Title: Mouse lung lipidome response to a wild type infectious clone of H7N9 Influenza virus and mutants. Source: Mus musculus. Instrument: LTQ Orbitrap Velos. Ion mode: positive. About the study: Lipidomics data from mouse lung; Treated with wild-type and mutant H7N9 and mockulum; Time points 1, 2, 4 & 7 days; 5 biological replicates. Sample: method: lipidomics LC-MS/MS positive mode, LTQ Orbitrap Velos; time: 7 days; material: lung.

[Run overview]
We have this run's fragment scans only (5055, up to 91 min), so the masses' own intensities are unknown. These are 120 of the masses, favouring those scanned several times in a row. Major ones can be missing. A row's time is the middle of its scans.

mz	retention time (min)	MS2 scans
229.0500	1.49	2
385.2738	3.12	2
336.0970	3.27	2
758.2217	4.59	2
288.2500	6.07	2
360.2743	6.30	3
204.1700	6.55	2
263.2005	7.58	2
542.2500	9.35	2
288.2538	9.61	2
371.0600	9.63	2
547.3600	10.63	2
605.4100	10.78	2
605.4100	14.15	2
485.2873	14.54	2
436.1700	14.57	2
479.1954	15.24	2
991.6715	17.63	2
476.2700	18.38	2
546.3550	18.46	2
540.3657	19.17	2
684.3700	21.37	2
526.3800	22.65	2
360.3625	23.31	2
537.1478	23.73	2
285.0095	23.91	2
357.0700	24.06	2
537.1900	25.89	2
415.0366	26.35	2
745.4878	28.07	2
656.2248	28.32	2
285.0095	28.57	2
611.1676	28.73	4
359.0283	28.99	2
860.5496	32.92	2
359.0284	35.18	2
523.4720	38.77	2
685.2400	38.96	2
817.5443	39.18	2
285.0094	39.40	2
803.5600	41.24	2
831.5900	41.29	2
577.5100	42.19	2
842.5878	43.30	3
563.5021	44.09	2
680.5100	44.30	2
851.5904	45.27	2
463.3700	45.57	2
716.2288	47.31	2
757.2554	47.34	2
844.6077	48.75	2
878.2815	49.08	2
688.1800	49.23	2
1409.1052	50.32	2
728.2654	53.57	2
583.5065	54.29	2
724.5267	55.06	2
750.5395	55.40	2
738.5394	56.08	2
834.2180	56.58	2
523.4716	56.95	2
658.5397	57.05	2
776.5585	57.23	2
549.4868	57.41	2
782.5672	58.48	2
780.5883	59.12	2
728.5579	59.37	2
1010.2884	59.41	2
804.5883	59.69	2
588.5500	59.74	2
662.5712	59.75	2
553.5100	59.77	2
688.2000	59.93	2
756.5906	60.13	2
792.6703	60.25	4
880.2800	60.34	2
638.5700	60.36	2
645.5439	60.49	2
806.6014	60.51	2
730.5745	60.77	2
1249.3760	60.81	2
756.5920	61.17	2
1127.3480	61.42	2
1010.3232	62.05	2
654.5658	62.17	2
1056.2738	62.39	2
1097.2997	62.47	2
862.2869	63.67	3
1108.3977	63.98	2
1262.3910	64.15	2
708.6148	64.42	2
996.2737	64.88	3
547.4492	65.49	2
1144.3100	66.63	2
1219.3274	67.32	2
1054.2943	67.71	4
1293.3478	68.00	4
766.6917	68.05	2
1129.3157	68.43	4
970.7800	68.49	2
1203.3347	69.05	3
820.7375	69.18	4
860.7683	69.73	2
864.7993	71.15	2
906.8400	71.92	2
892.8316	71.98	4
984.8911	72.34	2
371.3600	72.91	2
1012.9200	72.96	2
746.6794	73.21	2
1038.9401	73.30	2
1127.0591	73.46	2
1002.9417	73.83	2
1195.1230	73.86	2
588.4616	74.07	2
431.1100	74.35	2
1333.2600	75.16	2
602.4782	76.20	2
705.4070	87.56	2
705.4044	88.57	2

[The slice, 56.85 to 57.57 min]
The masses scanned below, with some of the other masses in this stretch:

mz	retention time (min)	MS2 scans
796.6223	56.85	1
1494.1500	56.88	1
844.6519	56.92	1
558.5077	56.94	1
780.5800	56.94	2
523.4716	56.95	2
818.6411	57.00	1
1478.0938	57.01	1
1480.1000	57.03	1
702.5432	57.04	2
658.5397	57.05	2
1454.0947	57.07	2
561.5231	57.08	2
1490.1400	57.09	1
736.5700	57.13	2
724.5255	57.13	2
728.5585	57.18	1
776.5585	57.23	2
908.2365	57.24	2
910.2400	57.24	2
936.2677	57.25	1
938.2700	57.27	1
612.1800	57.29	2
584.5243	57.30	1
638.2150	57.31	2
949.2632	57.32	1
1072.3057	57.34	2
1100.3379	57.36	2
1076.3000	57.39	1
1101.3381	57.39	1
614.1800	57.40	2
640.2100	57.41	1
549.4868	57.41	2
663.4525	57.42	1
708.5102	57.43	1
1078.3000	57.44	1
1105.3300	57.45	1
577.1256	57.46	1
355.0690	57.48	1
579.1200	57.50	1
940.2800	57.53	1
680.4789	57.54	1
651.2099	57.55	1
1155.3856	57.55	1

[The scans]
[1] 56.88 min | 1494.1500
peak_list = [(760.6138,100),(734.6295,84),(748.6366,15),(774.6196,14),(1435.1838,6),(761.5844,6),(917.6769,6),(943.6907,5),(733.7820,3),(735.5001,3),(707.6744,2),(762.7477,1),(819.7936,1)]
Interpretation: Tentative composition C80H164N2NaO16P2+. This ion alone may not settle the call. Much of the strong signal is not assigned to this ion.

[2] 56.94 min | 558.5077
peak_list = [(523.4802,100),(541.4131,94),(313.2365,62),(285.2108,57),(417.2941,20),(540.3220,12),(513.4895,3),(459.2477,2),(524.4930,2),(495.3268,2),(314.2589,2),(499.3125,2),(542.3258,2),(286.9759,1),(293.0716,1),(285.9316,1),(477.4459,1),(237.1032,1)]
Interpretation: Tentative composition C33H68NO5+. A better scan would help confirm this. Much of the strong signal is not assigned to this ion.

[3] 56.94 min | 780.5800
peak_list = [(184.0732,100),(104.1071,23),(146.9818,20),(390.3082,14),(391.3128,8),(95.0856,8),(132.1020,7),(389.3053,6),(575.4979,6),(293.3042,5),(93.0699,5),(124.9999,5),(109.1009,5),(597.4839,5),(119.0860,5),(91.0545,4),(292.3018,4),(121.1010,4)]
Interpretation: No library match. No confident formula. Small ions: 132.1020 C6H14NO2+, 104.1071 C5H14NO+, 95.0856 C7H11+, 93.0699 C7H9+. Often a marker: 104.1071 (choline); isomers are possible.

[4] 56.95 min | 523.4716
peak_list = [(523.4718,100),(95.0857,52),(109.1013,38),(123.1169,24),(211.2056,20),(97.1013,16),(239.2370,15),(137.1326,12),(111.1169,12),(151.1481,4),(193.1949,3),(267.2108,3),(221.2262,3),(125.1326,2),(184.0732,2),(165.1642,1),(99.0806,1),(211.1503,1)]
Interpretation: Ion formula C33H63O4+; adduct and structure open. Likely class: Glycerolipids.
Peak formulas, by exact mass: 523.4718 C33H63O4+ precursor; 267.2108 C20H27+; 239.2370 C16H31O+; 221.2262 C16H29+; 211.2056 C14H27O+; 193.1949 C14H25+; 151.1481 C11H19+; 137.1326 C10H17+; 125.1326 C9H17+; 123.1169 C9H15+; 111.1169 C8H15+; 109.1013 C8H13+; 97.1013 C7H13+; 95.0857 C7H11+

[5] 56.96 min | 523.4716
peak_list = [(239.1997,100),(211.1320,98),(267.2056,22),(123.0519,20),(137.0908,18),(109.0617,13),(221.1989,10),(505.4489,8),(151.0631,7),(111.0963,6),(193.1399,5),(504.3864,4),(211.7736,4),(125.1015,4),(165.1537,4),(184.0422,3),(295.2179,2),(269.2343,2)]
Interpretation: Tentative composition C33H63O4+.
Peak formulas, by exact mass: 239.1997 C15H27O2+; 211.1320 C12H19O3+

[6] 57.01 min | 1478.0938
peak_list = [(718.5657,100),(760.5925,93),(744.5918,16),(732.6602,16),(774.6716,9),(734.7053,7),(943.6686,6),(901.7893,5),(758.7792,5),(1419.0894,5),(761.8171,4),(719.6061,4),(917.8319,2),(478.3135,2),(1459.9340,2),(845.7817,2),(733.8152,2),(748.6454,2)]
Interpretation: Ion formula C82H156N2NaO14P2+; adduct and structure open. This ion alone may not settle the call. Much of the strong signal is not assigned to this ion.

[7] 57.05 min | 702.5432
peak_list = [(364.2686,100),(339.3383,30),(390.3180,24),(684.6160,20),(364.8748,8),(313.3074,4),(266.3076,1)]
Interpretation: Tentative composition C39H77NO7P+.

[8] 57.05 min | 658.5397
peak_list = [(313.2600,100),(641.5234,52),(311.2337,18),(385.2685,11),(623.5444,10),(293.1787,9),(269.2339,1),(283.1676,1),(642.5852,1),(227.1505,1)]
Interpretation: Ion formula C41H72NO5+; adduct and structure open. Likely class: Glycerolipids. A better scan would help confirm this.

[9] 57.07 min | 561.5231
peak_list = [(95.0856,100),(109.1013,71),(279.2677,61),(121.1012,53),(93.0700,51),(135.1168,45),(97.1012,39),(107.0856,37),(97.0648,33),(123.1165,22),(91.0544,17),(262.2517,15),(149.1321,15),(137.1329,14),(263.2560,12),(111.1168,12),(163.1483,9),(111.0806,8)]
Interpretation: C37H69O3+; most likely C37H68O3 as [M+H]+. No structure assigned.
Peak formulas, by exact mass: 279.2677 C19H35O+; 163.1483 C12H19+; 149.1321 C11H17+; 137.1329 C10H17+; 135.1168 C10H15+; 123.1165 C9H15+; 121.1012 C9H13+; 111.1168 C8H15+; 111.0806 C7H11O+; 109.1013 C8H13+; 107.0856 C8H11+; 97.1012 C7H13+; 97.0648 C6H9O+; 95.0856 C7H11+; 93.0700 C7H9+; 91.0544 C7H7+

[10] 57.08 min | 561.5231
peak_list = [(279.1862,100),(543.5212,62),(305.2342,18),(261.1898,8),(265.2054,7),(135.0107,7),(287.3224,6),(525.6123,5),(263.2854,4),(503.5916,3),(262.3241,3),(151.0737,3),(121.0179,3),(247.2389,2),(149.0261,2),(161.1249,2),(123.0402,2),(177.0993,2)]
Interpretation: Tentative composition C37H69O3+. A better scan would help confirm this. Much of the strong signal is not assigned to this ion.

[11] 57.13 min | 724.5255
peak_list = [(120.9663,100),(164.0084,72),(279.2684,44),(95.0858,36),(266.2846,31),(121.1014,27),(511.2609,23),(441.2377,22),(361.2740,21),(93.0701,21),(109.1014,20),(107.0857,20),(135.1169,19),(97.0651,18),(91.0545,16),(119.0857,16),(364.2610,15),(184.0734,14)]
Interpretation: Ion formula C39H76NNaO7P+; adduct and structure open. Likely class: Glycerophospholipids.
Peak formulas, by exact mass: 441.2377 C21H39NaO6P+; 361.2740 C23H37O3+; 279.2684 C19H35O+; 266.2846 C18H36N+; 164.0084 C2H8NNaO4P+; 135.1169 C10H15+; 121.1014 C9H13+; 119.0857 C9H11+; 109.1014 C8H13+; 107.0857 C8H11+; 97.0651 C6H9O+; 95.0858 C7H11+; 93.0701 C7H9+; 91.0545 C7H7+

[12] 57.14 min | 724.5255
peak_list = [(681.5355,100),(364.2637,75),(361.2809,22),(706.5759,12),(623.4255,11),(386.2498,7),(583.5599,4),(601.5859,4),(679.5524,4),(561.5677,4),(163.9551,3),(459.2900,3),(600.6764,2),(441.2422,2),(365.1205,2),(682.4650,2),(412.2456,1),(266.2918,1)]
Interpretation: Ion formula C41H75NO7P+; adduct and structure open. Much of the strong signal is not assigned to this ion.

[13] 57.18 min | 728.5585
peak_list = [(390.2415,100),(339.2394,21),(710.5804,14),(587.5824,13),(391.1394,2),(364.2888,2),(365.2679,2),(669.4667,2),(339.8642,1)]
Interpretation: C41H79NO7P+; most likely C41H78NO7P as [M+H]+. No structure assigned. Likely class: Glycerophospholipids. A better scan would help confirm this.

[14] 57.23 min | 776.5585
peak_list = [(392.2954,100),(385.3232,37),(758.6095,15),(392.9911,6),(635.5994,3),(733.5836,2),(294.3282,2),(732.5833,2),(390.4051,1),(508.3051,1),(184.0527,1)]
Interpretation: Tentative composition C45H79NO7P+. Likely class: Glycerophospholipids.
Peak formulas, by exact mass: 392.2954 C27H38NO+

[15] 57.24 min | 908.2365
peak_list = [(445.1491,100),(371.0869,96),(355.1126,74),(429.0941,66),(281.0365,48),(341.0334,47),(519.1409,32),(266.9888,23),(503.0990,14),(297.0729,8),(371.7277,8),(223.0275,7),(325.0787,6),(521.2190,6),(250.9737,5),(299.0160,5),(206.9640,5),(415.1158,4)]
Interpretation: Likely siloxane background ion. A better scan would help confirm this.

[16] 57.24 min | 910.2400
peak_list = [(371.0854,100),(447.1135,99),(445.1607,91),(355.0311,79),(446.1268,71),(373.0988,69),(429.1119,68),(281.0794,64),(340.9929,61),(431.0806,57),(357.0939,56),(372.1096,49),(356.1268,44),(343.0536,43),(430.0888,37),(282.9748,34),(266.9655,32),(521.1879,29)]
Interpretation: Likely siloxane background ion. A better scan would help confirm this.

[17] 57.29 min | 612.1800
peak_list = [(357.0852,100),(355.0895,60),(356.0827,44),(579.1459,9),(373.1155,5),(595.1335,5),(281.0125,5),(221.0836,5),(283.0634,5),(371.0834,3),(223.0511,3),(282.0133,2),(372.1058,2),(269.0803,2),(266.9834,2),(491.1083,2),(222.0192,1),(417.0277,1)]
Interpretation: Likely siloxane background ion. A better scan would help confirm this.

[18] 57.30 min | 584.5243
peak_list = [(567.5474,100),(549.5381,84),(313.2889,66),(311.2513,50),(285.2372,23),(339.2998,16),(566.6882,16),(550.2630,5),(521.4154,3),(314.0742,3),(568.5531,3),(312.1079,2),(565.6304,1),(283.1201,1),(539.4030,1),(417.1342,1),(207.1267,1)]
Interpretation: Tentative composition C35H70NO5+. Much of the strong signal is not assigned to this ion.

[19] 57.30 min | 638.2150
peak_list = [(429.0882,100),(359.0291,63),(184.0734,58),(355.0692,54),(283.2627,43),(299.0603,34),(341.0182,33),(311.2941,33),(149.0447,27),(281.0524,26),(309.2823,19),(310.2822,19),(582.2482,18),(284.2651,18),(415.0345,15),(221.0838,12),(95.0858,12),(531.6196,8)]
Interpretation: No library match. No confident formula. Small ions: 95.0858 C7H11+.

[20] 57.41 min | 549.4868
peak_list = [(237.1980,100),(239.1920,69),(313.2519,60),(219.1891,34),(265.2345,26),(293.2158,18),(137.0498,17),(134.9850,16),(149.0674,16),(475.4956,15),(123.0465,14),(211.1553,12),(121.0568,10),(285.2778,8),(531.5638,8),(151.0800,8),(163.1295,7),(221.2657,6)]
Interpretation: Ion formula C35H65O4+; adduct and structure open. A better scan would help confirm this.

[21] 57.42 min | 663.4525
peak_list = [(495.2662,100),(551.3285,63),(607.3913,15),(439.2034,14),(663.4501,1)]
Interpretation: Likely Tris(2,4-di-tert-butylphenyl)phosphate, CC(C)(C)c1ccc(OP(=O)(Oc2ccc(C(C)(C)C)cc2C(C)(C)C)Oc2ccc(C(C)(C)C)cc2C(C)(C)C)c(C(C)(C)C)c1 (C42H63O4P, [M+H]+). Likely class: Organic phosphoric acids and derivatives.
Candidates for C42H63O4P [M+H]+, with the chance of each: 80% Tris(2,4-di-tert-butylphenyl)phosphate, CC(C)(C)c1ccc(OP(=O)(Oc2ccc(C(C)(C)C)cc2C(C)(C)C)Oc2ccc(C(C)(C)C)cc2C(C)(C)C)c(C(C)(C)C)c1; 4% tris(3,5-ditert-butylphenyl) phosphate, CC(C)(C)c1cc(OP(=O)(Oc2cc(C(C)(C)C)cc(C(C)(C)C)c2)Oc2cc(C(C)(C)C)cc(C(C)(C)C)c2)cc(C(C)(C)C)c1; 16% not listed
Peak formulas, by exact mass: 663.4501 C42H64O4P+ precursor; 607.3913 C38H56O4P+ (C4H8 lost); 551.3285 C34H48O4P+; 495.2662 C30H40O4P+; 439.2034 C26H32O4P+

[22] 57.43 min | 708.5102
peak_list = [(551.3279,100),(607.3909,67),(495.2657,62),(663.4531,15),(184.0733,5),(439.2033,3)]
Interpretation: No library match. Ranked ion formulas (unconfirmed): C44H71NO4P+, score 0.11. Losses from the precursor: C2H7N to 663.4531.

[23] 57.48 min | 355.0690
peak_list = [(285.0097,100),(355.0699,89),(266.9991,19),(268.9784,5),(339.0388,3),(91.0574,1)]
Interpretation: Likely siloxane background ion.

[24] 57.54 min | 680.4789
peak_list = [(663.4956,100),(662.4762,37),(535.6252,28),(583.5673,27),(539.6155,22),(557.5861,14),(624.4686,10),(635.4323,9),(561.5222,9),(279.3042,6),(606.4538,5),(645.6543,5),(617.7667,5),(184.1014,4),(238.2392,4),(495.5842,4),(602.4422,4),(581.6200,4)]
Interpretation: Tentative composition C42H67NO4P+. This ion alone may not settle the call. Much of the strong signal is not assigned to this ion.

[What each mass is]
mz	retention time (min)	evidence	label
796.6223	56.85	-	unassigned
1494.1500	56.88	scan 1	tentatively C80H164N2NaO16P2+ (the spectrum may be mixed)
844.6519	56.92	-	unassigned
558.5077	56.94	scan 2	tentatively C33H68NO5+ (the spectrum may be mixed)
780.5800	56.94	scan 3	unassigned
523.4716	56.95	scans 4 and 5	C33H63O4+
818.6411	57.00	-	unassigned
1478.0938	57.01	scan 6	probably C82H156N2NaO14P2+ (the spectrum may be mixed)
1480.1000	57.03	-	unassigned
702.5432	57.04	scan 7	tentatively C39H77NO7P+
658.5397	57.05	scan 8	probably C41H72NO5+
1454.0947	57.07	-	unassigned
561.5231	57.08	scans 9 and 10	probably C37H68O3 [M+H]+
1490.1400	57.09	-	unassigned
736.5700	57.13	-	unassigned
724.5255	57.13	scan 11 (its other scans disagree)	C39H76NNaO7P+
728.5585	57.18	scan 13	probably C41H78NO7P [M+H]+
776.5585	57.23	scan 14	tentatively C45H79NO7P+
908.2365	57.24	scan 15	probably a siloxane background ion
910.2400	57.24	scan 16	probably a siloxane background ion
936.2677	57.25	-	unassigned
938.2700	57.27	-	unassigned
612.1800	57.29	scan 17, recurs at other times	probably a siloxane background ion (perhaps background, or a peak's tail)
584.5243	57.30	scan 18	tentatively C35H70NO5+ (the spectrum may be mixed)
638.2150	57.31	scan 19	unassigned
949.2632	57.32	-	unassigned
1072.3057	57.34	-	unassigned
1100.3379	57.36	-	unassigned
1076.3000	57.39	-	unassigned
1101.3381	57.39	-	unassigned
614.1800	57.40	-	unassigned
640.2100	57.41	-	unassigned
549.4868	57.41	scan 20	probably C35H65O4+
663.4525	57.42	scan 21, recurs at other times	likely Tris(2,4-di-tert-butylphenyl)phosphate, C42H63O4P [M+H]+, usually a lab contaminant (perhaps background, or a peak's tail)
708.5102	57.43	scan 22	unassigned
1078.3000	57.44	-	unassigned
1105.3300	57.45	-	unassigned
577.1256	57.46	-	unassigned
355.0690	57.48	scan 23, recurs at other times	probably a siloxane background ion (perhaps background, or a peak's tail)
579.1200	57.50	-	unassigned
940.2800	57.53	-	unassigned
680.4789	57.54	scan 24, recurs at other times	tentatively C42H67NO4P+ (the spectrum may be mixed) (perhaps background, or a peak's tail)
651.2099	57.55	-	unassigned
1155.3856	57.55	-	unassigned